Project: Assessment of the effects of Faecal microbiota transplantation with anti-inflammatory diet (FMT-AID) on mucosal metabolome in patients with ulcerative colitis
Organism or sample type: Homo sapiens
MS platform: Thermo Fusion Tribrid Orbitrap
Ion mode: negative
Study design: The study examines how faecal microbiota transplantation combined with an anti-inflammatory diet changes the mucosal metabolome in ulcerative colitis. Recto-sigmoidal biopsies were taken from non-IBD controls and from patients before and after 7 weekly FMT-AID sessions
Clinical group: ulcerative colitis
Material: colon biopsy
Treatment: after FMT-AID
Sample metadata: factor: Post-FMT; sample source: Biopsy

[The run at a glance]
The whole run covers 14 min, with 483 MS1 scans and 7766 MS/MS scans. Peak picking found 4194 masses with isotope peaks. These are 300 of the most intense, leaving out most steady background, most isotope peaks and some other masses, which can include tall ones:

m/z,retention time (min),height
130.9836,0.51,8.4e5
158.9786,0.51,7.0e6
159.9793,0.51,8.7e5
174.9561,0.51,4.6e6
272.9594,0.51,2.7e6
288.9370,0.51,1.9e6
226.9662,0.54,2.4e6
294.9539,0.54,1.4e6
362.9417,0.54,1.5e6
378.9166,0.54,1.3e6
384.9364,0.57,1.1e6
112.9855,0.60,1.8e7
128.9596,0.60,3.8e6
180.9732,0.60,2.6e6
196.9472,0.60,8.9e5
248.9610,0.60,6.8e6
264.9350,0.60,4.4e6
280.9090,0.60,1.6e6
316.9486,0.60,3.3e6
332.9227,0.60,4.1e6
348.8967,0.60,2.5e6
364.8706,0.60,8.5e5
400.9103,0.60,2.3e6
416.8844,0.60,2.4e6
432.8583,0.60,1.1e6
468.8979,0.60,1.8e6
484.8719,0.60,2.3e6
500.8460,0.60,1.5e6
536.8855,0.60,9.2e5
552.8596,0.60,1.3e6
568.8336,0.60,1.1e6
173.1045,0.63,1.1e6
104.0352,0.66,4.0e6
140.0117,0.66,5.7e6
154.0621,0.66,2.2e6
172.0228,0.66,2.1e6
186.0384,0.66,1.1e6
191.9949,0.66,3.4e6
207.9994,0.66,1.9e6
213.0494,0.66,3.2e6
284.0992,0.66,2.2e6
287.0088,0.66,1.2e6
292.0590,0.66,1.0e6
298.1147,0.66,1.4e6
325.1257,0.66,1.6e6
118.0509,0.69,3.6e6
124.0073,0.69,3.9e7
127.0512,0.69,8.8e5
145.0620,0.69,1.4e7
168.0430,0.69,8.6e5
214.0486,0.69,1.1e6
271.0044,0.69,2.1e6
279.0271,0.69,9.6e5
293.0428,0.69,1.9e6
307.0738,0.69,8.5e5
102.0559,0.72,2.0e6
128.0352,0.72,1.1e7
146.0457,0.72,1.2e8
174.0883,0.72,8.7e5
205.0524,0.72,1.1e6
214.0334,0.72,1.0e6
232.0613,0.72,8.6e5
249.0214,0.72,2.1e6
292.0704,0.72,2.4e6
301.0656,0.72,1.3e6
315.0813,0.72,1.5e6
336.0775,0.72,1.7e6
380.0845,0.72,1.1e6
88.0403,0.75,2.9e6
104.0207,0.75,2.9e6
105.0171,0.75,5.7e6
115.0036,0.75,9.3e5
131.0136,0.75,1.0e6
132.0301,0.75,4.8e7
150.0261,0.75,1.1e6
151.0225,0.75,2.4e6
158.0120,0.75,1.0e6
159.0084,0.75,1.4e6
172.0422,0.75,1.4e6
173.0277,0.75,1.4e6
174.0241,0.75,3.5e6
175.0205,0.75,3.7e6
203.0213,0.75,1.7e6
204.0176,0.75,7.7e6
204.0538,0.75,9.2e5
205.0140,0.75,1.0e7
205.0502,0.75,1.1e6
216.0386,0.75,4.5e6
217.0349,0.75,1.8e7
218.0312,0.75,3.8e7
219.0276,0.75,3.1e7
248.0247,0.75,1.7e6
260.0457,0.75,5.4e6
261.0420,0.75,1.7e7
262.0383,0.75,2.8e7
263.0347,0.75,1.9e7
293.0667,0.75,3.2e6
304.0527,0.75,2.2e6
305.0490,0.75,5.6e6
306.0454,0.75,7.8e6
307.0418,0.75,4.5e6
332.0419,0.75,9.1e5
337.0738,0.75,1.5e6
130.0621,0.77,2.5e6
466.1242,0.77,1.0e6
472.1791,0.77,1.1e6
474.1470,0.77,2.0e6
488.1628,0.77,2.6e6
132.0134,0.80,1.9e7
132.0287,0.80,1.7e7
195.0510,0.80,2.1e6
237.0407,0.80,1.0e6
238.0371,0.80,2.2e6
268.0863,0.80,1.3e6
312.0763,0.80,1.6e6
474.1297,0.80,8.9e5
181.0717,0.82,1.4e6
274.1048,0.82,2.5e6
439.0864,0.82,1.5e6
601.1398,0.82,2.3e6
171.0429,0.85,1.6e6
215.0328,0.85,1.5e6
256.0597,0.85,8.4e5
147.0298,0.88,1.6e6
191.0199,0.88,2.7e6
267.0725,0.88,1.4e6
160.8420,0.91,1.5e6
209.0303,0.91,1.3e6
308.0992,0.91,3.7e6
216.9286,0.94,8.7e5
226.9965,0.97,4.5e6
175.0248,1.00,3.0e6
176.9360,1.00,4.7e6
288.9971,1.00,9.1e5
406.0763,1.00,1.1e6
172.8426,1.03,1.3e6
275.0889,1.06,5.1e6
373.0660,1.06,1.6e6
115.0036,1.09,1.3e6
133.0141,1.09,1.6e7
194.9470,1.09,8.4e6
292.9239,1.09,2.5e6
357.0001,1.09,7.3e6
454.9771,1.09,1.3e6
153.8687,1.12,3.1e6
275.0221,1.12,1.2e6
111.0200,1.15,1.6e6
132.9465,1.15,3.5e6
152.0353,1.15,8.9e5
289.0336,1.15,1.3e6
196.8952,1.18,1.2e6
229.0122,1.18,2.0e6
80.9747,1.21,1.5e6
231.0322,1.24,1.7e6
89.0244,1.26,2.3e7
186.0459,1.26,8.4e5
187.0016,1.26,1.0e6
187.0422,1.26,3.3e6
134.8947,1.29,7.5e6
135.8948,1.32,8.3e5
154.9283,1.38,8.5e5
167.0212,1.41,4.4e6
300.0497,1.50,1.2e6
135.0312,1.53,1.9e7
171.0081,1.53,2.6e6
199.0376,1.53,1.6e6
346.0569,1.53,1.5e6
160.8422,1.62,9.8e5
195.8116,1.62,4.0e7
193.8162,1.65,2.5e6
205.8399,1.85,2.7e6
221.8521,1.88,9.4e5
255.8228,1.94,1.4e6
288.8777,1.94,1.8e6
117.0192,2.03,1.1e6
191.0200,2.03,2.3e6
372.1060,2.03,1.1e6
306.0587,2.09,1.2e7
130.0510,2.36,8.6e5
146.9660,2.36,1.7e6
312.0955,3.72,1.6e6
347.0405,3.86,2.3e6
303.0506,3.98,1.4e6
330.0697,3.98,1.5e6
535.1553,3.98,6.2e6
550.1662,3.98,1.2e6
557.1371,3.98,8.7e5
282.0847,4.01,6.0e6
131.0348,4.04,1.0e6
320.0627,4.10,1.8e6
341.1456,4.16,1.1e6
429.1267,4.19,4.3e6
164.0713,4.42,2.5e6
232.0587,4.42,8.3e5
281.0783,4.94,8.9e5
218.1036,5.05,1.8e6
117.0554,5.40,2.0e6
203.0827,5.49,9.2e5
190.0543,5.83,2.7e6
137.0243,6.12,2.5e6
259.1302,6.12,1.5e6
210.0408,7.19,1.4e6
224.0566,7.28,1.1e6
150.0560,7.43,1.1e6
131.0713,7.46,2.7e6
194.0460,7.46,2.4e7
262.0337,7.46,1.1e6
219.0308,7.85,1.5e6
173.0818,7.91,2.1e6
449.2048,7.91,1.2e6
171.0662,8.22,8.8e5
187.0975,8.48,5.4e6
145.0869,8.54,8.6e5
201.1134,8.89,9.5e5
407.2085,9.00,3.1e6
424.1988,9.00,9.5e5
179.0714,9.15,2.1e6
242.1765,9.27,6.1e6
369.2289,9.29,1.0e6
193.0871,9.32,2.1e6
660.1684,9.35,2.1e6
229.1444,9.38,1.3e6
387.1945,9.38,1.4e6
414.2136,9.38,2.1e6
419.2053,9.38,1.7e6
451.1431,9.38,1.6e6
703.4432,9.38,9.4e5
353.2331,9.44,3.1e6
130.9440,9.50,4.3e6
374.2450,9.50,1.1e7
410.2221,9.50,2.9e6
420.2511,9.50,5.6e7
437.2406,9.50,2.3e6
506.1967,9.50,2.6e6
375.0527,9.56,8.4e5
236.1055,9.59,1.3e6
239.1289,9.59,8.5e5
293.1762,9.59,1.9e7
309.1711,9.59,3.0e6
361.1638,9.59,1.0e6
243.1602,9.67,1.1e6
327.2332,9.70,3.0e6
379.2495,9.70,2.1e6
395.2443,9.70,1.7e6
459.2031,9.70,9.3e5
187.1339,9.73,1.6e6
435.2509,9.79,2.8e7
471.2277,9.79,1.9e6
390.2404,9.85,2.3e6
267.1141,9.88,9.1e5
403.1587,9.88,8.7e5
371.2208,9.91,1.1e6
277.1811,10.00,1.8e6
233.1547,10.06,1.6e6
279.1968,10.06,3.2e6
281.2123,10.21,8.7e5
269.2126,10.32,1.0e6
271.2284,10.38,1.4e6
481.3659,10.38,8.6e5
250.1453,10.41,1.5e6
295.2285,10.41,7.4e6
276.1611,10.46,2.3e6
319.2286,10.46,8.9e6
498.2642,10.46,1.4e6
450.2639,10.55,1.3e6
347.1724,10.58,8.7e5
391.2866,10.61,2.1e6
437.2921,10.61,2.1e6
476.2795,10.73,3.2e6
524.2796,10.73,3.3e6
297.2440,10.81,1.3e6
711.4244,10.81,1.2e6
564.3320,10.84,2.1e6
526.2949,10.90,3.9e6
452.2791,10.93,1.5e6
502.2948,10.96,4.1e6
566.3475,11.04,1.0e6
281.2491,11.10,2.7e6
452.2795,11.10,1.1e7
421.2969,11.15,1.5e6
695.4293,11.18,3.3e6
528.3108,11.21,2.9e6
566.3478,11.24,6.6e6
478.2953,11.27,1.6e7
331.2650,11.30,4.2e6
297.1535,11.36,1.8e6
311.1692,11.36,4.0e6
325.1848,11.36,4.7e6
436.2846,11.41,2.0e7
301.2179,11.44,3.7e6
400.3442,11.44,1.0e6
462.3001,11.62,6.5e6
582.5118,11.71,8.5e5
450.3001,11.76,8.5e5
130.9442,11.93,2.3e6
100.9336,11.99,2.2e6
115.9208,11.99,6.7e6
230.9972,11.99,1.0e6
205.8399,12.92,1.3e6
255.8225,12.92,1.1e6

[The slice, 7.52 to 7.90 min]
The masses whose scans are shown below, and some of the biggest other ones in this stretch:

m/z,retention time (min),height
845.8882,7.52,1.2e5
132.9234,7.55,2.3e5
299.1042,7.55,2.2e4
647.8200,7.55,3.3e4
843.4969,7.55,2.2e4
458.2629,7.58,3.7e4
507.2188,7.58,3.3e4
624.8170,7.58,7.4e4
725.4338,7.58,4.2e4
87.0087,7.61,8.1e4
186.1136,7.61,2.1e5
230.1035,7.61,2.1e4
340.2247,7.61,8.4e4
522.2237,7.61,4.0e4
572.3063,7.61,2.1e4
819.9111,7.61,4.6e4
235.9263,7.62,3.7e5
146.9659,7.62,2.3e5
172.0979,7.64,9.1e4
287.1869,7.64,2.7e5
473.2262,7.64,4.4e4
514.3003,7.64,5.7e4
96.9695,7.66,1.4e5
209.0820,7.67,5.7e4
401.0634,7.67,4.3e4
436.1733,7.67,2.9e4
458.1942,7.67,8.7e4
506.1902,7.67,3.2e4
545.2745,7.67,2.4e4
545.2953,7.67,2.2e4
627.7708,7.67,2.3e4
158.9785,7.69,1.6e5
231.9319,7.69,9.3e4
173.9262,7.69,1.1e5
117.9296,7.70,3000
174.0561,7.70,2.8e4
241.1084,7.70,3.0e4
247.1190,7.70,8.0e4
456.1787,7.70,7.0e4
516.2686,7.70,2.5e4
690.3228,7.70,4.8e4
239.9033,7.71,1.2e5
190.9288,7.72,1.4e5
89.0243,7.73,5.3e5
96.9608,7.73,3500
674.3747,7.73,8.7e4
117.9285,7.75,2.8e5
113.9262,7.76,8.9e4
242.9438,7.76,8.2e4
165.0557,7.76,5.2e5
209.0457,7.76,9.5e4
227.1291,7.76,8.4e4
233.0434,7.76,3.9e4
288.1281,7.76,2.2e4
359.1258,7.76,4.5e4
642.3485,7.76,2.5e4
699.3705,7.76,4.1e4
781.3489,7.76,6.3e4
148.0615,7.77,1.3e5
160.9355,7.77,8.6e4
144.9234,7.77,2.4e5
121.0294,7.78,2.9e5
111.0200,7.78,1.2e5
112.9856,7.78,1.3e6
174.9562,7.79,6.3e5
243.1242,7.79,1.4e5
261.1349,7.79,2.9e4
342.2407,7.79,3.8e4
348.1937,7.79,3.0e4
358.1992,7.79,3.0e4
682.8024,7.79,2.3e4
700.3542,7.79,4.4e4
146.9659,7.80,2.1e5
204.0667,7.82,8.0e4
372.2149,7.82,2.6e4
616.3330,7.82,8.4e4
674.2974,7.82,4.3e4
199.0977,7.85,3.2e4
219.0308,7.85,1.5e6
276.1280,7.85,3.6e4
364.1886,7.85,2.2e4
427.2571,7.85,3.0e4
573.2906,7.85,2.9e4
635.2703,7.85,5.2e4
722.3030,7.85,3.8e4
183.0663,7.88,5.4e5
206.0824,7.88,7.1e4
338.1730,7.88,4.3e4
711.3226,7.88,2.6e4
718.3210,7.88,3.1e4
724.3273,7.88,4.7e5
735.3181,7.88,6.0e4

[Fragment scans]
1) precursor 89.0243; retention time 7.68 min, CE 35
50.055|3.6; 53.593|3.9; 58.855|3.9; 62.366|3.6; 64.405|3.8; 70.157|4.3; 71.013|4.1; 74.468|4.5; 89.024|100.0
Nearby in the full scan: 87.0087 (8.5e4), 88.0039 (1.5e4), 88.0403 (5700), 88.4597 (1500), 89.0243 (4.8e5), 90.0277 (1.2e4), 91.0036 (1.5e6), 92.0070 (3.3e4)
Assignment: Composition C3H5O3-; not identified further. A better scan would help confirm this.

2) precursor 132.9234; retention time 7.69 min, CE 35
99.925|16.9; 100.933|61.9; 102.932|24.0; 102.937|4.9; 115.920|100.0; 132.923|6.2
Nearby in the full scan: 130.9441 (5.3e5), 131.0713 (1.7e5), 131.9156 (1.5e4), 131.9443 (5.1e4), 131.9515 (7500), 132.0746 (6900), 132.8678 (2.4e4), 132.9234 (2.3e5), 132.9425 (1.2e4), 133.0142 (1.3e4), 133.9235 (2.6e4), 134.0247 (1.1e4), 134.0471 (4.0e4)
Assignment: Reads as inorganic or metal-containing ion.

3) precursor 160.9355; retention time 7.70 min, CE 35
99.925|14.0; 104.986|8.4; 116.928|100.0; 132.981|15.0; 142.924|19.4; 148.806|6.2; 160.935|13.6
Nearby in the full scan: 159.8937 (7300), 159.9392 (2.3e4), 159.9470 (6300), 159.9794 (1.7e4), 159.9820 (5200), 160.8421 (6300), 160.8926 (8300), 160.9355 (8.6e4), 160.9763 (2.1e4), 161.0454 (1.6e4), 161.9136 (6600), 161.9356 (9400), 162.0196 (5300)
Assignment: Reads as inorganic or metal-containing ion.

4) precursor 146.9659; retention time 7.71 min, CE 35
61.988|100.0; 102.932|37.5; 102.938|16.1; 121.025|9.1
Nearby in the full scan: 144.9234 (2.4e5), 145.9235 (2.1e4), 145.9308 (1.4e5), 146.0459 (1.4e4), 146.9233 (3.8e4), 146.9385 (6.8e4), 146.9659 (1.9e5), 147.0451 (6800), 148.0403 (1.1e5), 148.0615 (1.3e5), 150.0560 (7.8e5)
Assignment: Reads as inorganic or metal-containing ion. A better scan would help confirm this.

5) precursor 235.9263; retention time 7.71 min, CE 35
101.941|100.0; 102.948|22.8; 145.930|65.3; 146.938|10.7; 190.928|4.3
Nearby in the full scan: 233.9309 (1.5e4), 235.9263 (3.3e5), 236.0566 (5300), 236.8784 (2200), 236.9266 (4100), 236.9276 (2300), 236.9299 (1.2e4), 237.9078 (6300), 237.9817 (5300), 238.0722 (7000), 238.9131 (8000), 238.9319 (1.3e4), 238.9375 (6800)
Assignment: Reads as inorganic or metal-containing ion.

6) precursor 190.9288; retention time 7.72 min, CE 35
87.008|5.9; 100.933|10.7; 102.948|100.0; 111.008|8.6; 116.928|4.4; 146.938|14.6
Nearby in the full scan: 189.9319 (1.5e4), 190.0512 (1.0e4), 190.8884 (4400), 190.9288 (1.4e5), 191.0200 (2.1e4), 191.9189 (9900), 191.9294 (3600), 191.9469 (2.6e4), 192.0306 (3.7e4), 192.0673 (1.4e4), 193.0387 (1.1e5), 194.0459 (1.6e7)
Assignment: Reads as inorganic or metal-containing ion.

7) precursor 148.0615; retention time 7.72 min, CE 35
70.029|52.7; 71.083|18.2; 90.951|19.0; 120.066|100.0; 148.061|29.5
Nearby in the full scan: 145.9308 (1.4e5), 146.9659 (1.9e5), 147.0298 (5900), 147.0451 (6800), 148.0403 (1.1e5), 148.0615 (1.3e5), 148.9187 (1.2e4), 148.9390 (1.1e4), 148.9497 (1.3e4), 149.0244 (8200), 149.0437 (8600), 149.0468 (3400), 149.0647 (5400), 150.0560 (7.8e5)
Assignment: Best ion formula, uncertain: C5H10NO4-.
Fragment ions:
  70.029 C3H4NO- loss of C2H6O3
  120.066 C4H10NO3- loss of CO
  148.061 precursor

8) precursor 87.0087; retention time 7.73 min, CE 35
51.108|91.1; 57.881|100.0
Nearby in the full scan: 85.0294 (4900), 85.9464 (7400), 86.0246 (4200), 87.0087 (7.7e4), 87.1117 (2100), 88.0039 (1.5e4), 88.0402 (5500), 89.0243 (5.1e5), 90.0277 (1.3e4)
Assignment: Best ion formula, uncertain: C3H3O3-. A better scan would help confirm this. Much of the strong signal is not assigned to this ion.

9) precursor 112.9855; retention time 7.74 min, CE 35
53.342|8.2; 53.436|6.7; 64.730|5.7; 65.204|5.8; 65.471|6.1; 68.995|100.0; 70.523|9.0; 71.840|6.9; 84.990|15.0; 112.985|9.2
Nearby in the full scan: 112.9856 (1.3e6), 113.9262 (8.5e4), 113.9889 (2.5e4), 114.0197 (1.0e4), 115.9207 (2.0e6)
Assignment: [M-H]- of C2HF3O2, probably Trifluoroacetic acid, O=C(O)C(F)(F)F.
Fragment ions:
  68.995 CF3- loss of CO2
  84.990 CF3O- loss of CO
  112.985 precursor
Candidates for C2HF3O2 [M-H]-, with the chance of each:
  0.81 Trifluoroacetic acid, O=C(O)C(F)(F)F
  0.19 not listed

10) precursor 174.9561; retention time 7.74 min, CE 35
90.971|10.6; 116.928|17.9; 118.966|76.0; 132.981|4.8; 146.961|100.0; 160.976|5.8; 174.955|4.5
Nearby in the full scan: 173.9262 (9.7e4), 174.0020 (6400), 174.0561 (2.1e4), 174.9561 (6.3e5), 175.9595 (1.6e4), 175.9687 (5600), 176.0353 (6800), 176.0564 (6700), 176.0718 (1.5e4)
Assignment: Probably not a sample metabolite as such: calcium adduct ion, CaC3H3O6-.

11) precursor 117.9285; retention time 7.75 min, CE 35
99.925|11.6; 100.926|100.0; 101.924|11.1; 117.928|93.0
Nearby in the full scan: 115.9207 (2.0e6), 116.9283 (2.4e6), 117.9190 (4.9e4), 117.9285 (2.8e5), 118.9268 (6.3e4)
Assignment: Reads as inorganic or metal-containing ion. A better scan would help confirm this.

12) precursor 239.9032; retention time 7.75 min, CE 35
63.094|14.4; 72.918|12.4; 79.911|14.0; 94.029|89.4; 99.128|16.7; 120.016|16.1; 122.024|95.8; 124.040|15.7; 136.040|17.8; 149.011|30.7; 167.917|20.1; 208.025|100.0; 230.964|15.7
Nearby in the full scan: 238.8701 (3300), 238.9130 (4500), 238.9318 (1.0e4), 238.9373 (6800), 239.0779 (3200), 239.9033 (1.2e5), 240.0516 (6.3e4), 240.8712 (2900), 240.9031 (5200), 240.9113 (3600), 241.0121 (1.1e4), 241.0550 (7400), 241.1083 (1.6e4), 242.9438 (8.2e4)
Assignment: Best ion formula, uncertain: C6HCl3NO3-. A better scan would help confirm this. Much of the strong signal is not assigned to this ion.

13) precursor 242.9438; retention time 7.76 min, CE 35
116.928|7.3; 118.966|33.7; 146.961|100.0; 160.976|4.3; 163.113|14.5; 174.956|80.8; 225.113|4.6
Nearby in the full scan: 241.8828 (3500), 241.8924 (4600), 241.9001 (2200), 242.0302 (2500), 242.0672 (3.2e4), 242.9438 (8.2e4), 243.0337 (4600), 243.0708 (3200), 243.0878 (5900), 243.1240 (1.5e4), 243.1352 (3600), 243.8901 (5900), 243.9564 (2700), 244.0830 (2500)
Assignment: Reads as inorganic or metal-containing ion. A better scan would help confirm this.

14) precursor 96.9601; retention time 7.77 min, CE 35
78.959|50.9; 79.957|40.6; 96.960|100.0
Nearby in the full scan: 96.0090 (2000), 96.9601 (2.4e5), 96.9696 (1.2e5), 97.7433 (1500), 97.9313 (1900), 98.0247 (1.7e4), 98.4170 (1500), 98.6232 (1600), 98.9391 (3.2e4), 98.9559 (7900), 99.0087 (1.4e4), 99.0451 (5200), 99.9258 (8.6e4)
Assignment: Reads as inorganic or metal-containing ion.

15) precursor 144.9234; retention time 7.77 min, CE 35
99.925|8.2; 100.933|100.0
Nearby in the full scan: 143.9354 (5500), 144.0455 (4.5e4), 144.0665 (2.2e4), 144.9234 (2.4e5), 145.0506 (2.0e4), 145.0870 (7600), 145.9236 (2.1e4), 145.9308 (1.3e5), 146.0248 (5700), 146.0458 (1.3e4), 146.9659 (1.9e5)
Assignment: Reads as inorganic or metal-containing ion.

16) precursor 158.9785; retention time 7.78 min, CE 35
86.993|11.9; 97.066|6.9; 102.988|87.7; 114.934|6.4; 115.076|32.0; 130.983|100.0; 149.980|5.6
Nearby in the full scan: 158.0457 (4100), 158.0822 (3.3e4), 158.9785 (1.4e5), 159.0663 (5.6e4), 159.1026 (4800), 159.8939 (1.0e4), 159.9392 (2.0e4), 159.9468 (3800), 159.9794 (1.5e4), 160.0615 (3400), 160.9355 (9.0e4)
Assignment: Probably not a sample metabolite as such: magnesium adduct ion, MgC3H3O6-.

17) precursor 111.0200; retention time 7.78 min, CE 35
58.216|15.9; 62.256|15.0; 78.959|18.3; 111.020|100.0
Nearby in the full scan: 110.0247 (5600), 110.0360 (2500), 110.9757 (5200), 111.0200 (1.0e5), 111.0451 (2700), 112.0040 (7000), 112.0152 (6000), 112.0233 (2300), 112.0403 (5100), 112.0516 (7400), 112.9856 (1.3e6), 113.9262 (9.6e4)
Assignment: Best ion formula, uncertain: C4H3N2O2-. A better scan would help confirm this.

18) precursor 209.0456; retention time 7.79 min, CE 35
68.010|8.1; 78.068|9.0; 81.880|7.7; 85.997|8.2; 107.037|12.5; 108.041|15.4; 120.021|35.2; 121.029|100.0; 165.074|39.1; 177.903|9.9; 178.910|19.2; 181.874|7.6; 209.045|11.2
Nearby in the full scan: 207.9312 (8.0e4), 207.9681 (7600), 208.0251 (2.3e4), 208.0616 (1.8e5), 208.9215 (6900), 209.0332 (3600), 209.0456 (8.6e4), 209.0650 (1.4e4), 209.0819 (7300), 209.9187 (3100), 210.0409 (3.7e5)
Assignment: Best ion formula, uncertain: C10H9O5-. A better scan would help confirm this.
Fragment ions:
  120.021 C7H4O2-•
  121.029 C7H5O2- loss of C3H4O3
  209.045 precursor

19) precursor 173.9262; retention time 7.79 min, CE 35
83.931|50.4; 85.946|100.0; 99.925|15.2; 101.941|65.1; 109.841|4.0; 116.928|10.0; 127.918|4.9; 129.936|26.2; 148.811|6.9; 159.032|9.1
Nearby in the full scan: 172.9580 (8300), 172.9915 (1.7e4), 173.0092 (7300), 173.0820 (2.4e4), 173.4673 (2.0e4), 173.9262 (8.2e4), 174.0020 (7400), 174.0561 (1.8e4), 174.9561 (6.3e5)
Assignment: Reads as inorganic or metal-containing ion.

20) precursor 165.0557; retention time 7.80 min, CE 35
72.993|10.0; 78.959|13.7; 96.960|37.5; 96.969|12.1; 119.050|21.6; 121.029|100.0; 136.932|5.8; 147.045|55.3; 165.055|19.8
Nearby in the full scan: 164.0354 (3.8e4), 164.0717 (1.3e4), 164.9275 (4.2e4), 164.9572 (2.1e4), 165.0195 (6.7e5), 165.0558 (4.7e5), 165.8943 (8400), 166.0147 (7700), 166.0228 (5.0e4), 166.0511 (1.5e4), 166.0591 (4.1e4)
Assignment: Composition C9H9O3-; not identified further. Class: Phenylpropanoic acids.
Fragment ions:
  72.993 C2HO3- loss of C7H8
  119.050 C8H7O- loss of CH2O2
  121.029 C7H5O2- loss of C2H4O
  147.045 C9H7O2- loss of H2O
  165.055 precursor

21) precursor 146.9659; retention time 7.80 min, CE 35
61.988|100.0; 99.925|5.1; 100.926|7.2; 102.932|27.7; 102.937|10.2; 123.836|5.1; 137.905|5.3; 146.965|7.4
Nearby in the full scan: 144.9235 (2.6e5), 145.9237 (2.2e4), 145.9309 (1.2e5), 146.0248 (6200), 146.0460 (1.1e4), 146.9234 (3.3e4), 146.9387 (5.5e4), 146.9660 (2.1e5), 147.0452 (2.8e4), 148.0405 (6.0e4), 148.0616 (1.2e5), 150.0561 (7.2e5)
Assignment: Reads as inorganic or metal-containing ion. A better scan would help confirm this.

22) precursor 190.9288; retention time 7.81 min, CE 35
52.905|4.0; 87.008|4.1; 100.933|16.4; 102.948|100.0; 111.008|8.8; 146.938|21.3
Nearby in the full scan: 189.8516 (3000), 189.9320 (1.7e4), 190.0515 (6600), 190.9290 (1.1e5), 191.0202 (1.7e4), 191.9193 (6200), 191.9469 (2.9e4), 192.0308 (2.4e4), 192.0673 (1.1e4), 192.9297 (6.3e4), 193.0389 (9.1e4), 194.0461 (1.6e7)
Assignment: Reads as inorganic or metal-containing ion.

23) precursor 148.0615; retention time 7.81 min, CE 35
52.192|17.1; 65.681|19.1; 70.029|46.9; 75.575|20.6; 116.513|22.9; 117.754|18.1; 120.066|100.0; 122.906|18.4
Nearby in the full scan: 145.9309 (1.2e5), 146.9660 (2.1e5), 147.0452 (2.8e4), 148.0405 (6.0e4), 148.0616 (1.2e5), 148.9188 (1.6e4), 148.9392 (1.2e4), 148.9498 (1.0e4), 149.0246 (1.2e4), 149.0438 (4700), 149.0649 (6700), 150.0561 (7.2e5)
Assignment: Likely formula C5H11NO4 ([M-H]-, ion C5H10NO4-). A better scan would help confirm this.
Fragment ions:
  70.029 C3H4NO- loss of C2H6O3
  120.066 C4H10NO3- loss of CO
Candidates for C5H11NO4 [M-H]-, with the chance of each:
  0.39 N-[1,3-dihydroxy-2-(hydroxymethyl)propan-2-yl]formamide, O=CNC(CO)(CO)CO
  0.04 N-(2,3,4-trihydroxybutyl)formamide, O=CNCC(O)C(O)CO
  0.57 not listed

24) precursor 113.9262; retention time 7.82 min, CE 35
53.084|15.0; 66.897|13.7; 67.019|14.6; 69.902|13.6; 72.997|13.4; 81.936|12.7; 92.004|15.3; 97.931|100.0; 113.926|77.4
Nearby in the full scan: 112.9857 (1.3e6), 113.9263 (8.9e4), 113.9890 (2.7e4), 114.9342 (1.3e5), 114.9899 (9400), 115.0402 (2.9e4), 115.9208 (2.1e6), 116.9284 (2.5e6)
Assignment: Reads as inorganic or metal-containing ion. A better scan would help confirm this.

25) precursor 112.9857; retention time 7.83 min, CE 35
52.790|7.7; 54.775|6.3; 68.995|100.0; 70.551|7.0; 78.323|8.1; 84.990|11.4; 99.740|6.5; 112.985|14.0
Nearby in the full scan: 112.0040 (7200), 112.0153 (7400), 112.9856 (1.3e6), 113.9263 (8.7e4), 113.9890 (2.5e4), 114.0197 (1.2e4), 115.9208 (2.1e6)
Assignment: [M-H]- of C2HF3O2, probably Trifluoroacetic acid, O=C(O)C(F)(F)F.
Fragment ions:
  68.995 CF3- loss of CO2
  84.990 CF3O- loss of CO
  112.985 precursor
Candidates for C2HF3O2 [M-H]-, with the chance of each:
  0.81 Trifluoroacetic acid, O=C(O)C(F)(F)F
  0.19 not listed

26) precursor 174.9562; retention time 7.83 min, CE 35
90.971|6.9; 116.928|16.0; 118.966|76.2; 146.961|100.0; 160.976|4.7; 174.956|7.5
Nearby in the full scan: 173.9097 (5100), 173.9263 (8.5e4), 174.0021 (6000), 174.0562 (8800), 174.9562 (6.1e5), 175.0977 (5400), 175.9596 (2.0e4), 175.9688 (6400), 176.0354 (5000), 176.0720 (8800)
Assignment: Probably not a sample metabolite as such: calcium adduct ion, CaC3H3O6-.

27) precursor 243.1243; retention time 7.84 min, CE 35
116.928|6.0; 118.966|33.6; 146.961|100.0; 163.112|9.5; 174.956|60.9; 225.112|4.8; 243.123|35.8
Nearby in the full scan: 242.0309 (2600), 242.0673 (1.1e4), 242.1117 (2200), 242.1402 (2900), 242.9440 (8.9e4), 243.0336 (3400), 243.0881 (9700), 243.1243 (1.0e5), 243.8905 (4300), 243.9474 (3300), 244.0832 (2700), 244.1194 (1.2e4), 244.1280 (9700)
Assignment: Composition C12H19O5-; not identified further. A better scan would help confirm this. Much of the strong signal is not assigned to this ion. The spectrum may be mixed.

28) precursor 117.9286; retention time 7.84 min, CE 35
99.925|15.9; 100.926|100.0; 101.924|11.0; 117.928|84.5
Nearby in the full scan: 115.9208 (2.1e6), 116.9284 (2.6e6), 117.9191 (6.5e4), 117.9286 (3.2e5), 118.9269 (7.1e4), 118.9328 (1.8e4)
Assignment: Reads as inorganic or metal-containing ion. A better scan would help confirm this.

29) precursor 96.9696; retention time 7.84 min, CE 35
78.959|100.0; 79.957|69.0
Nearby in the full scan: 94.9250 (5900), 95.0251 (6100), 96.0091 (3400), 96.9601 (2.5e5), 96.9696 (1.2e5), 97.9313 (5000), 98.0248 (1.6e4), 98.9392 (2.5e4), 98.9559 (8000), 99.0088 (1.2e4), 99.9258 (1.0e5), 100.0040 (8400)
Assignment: Reads as inorganic or metal-containing ion. The spectrum may be mixed.

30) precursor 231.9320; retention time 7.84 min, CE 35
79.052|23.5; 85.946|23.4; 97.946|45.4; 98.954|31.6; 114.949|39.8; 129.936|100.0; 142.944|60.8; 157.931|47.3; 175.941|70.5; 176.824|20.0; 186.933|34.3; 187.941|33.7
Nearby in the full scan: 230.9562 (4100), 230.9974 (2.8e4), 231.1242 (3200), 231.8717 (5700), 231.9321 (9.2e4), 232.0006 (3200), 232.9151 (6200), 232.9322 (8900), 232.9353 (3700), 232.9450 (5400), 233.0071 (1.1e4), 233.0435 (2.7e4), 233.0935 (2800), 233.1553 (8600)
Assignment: Reads as inorganic or metal-containing ion.

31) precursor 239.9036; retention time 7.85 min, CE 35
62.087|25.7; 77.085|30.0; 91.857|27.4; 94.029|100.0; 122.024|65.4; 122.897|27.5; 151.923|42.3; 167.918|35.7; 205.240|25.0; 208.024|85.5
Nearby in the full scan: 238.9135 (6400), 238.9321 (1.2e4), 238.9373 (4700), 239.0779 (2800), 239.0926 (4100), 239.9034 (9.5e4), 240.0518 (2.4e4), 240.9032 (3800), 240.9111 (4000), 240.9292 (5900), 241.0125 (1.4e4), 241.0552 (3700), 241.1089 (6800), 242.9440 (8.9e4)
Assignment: Best ion formula, uncertain: C6HCl3NO3-. A better scan would help confirm this. Much of the strong signal is not assigned to this ion.

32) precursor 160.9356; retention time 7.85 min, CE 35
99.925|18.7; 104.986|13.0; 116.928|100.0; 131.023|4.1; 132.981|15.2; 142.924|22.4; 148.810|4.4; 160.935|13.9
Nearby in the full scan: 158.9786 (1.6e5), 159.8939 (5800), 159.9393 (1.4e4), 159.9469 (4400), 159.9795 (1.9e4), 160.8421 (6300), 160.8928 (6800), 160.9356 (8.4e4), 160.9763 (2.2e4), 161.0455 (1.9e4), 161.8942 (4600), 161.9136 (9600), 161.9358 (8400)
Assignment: Reads as inorganic or metal-containing ion.

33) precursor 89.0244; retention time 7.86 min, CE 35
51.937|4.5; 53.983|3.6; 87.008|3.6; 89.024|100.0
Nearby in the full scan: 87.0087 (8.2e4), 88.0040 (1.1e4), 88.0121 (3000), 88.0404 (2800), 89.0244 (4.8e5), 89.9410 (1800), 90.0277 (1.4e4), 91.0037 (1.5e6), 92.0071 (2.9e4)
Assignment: Likely formula C3H6O3 ([M-H]-, ion C3H5O3-).

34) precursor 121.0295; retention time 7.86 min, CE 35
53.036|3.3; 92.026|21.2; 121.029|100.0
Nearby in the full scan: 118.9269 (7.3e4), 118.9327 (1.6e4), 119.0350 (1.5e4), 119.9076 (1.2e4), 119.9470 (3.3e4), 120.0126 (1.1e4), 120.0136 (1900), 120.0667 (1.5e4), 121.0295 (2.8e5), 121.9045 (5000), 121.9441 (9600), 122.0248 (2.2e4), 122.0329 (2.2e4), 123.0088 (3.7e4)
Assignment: Likely formula C7H6O2 ([M-H]-, ion C7H5O2-). A better scan would help confirm this.
Fragment ions:
  92.026 C6H4O-•
  121.029 precursor

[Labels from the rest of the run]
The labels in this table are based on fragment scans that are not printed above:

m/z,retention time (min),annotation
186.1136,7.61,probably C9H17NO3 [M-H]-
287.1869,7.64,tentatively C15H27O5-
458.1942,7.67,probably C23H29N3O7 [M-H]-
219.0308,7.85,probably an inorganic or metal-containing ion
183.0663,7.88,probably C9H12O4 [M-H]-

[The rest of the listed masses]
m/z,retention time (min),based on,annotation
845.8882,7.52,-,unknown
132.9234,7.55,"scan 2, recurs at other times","probably an inorganic or metal-containing ion (perhaps background, or a peak's tail)"
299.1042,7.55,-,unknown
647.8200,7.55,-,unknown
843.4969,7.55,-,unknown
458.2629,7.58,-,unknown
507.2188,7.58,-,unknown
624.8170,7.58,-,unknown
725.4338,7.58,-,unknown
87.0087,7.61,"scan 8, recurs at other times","tentatively C3H3O3- (the spectrum may be mixed) (perhaps background, or a peak's tail)"
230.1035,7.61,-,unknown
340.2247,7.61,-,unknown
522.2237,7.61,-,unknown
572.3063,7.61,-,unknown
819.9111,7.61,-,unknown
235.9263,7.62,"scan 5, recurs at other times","probably an inorganic or metal-containing ion (perhaps background, or a peak's tail)"
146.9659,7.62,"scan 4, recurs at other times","probably an inorganic or metal-containing ion (perhaps background, or a peak's tail)"
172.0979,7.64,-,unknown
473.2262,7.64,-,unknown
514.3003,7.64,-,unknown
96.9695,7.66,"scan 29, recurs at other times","probably an inorganic or metal-containing ion (perhaps background, or a peak's tail)"
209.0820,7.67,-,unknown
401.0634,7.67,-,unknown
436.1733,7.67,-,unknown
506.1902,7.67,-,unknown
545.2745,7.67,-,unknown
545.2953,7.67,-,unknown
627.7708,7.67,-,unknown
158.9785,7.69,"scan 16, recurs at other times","probably a magnesium adduct ion (perhaps background, or a peak's tail)"
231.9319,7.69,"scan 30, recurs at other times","probably an inorganic or metal-containing ion (perhaps background, or a peak's tail)"
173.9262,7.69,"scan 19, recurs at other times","probably an inorganic or metal-containing ion (perhaps background, or a peak's tail)"
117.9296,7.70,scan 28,probably an inorganic or metal-containing ion
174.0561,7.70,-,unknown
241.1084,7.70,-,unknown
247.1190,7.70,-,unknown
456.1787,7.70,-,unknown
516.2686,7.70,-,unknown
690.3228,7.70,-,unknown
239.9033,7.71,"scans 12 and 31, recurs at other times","tentatively C6HCl3NO3- (the spectrum may be mixed) (perhaps background, or a peak's tail)"
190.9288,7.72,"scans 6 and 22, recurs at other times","probably an inorganic or metal-containing ion (perhaps background, or a peak's tail)"
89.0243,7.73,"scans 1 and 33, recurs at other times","probably C3H6O3 [M-H]- (perhaps background, or a peak's tail)"
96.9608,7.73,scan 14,probably an inorganic or metal-containing ion
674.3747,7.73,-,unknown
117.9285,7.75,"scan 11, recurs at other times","probably an inorganic or metal-containing ion (perhaps background, or a peak's tail)"
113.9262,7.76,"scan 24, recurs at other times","probably an inorganic or metal-containing ion (perhaps background, or a peak's tail)"
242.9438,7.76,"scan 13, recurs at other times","probably an inorganic or metal-containing ion (perhaps background, or a peak's tail)"
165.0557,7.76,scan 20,C9H9O3-
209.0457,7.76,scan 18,tentatively C10H9O5-
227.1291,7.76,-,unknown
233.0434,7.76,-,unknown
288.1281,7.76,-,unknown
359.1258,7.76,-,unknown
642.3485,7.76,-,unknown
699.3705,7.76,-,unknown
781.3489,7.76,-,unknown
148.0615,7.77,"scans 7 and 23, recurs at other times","probably C5H11NO4 [M-H]- (perhaps background, or a peak's tail)"
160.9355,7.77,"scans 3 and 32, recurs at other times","probably an inorganic or metal-containing ion (perhaps background, or a peak's tail)"
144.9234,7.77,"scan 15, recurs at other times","probably an inorganic or metal-containing ion (perhaps background, or a peak's tail)"
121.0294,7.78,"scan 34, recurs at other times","probably C7H6O2 [M-H]- (perhaps background, or a peak's tail)"
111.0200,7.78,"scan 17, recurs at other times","tentatively C4H3N2O2- (perhaps background, or a peak's tail)"
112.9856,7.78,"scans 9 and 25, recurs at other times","likely Trifluoroacetic acid, C2HF3O2 [M-H]-, usually a lab contaminant (perhaps background, or a peak's tail)"
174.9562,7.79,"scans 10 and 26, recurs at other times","probably a calcium adduct ion (perhaps background, or a peak's tail)"
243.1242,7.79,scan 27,probably C12H19O5- (the spectrum may be mixed)
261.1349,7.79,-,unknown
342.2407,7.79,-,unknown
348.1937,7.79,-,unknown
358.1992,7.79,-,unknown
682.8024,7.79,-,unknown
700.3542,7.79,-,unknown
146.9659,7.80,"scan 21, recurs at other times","probably an inorganic or metal-containing ion (perhaps background, or a peak's tail)"
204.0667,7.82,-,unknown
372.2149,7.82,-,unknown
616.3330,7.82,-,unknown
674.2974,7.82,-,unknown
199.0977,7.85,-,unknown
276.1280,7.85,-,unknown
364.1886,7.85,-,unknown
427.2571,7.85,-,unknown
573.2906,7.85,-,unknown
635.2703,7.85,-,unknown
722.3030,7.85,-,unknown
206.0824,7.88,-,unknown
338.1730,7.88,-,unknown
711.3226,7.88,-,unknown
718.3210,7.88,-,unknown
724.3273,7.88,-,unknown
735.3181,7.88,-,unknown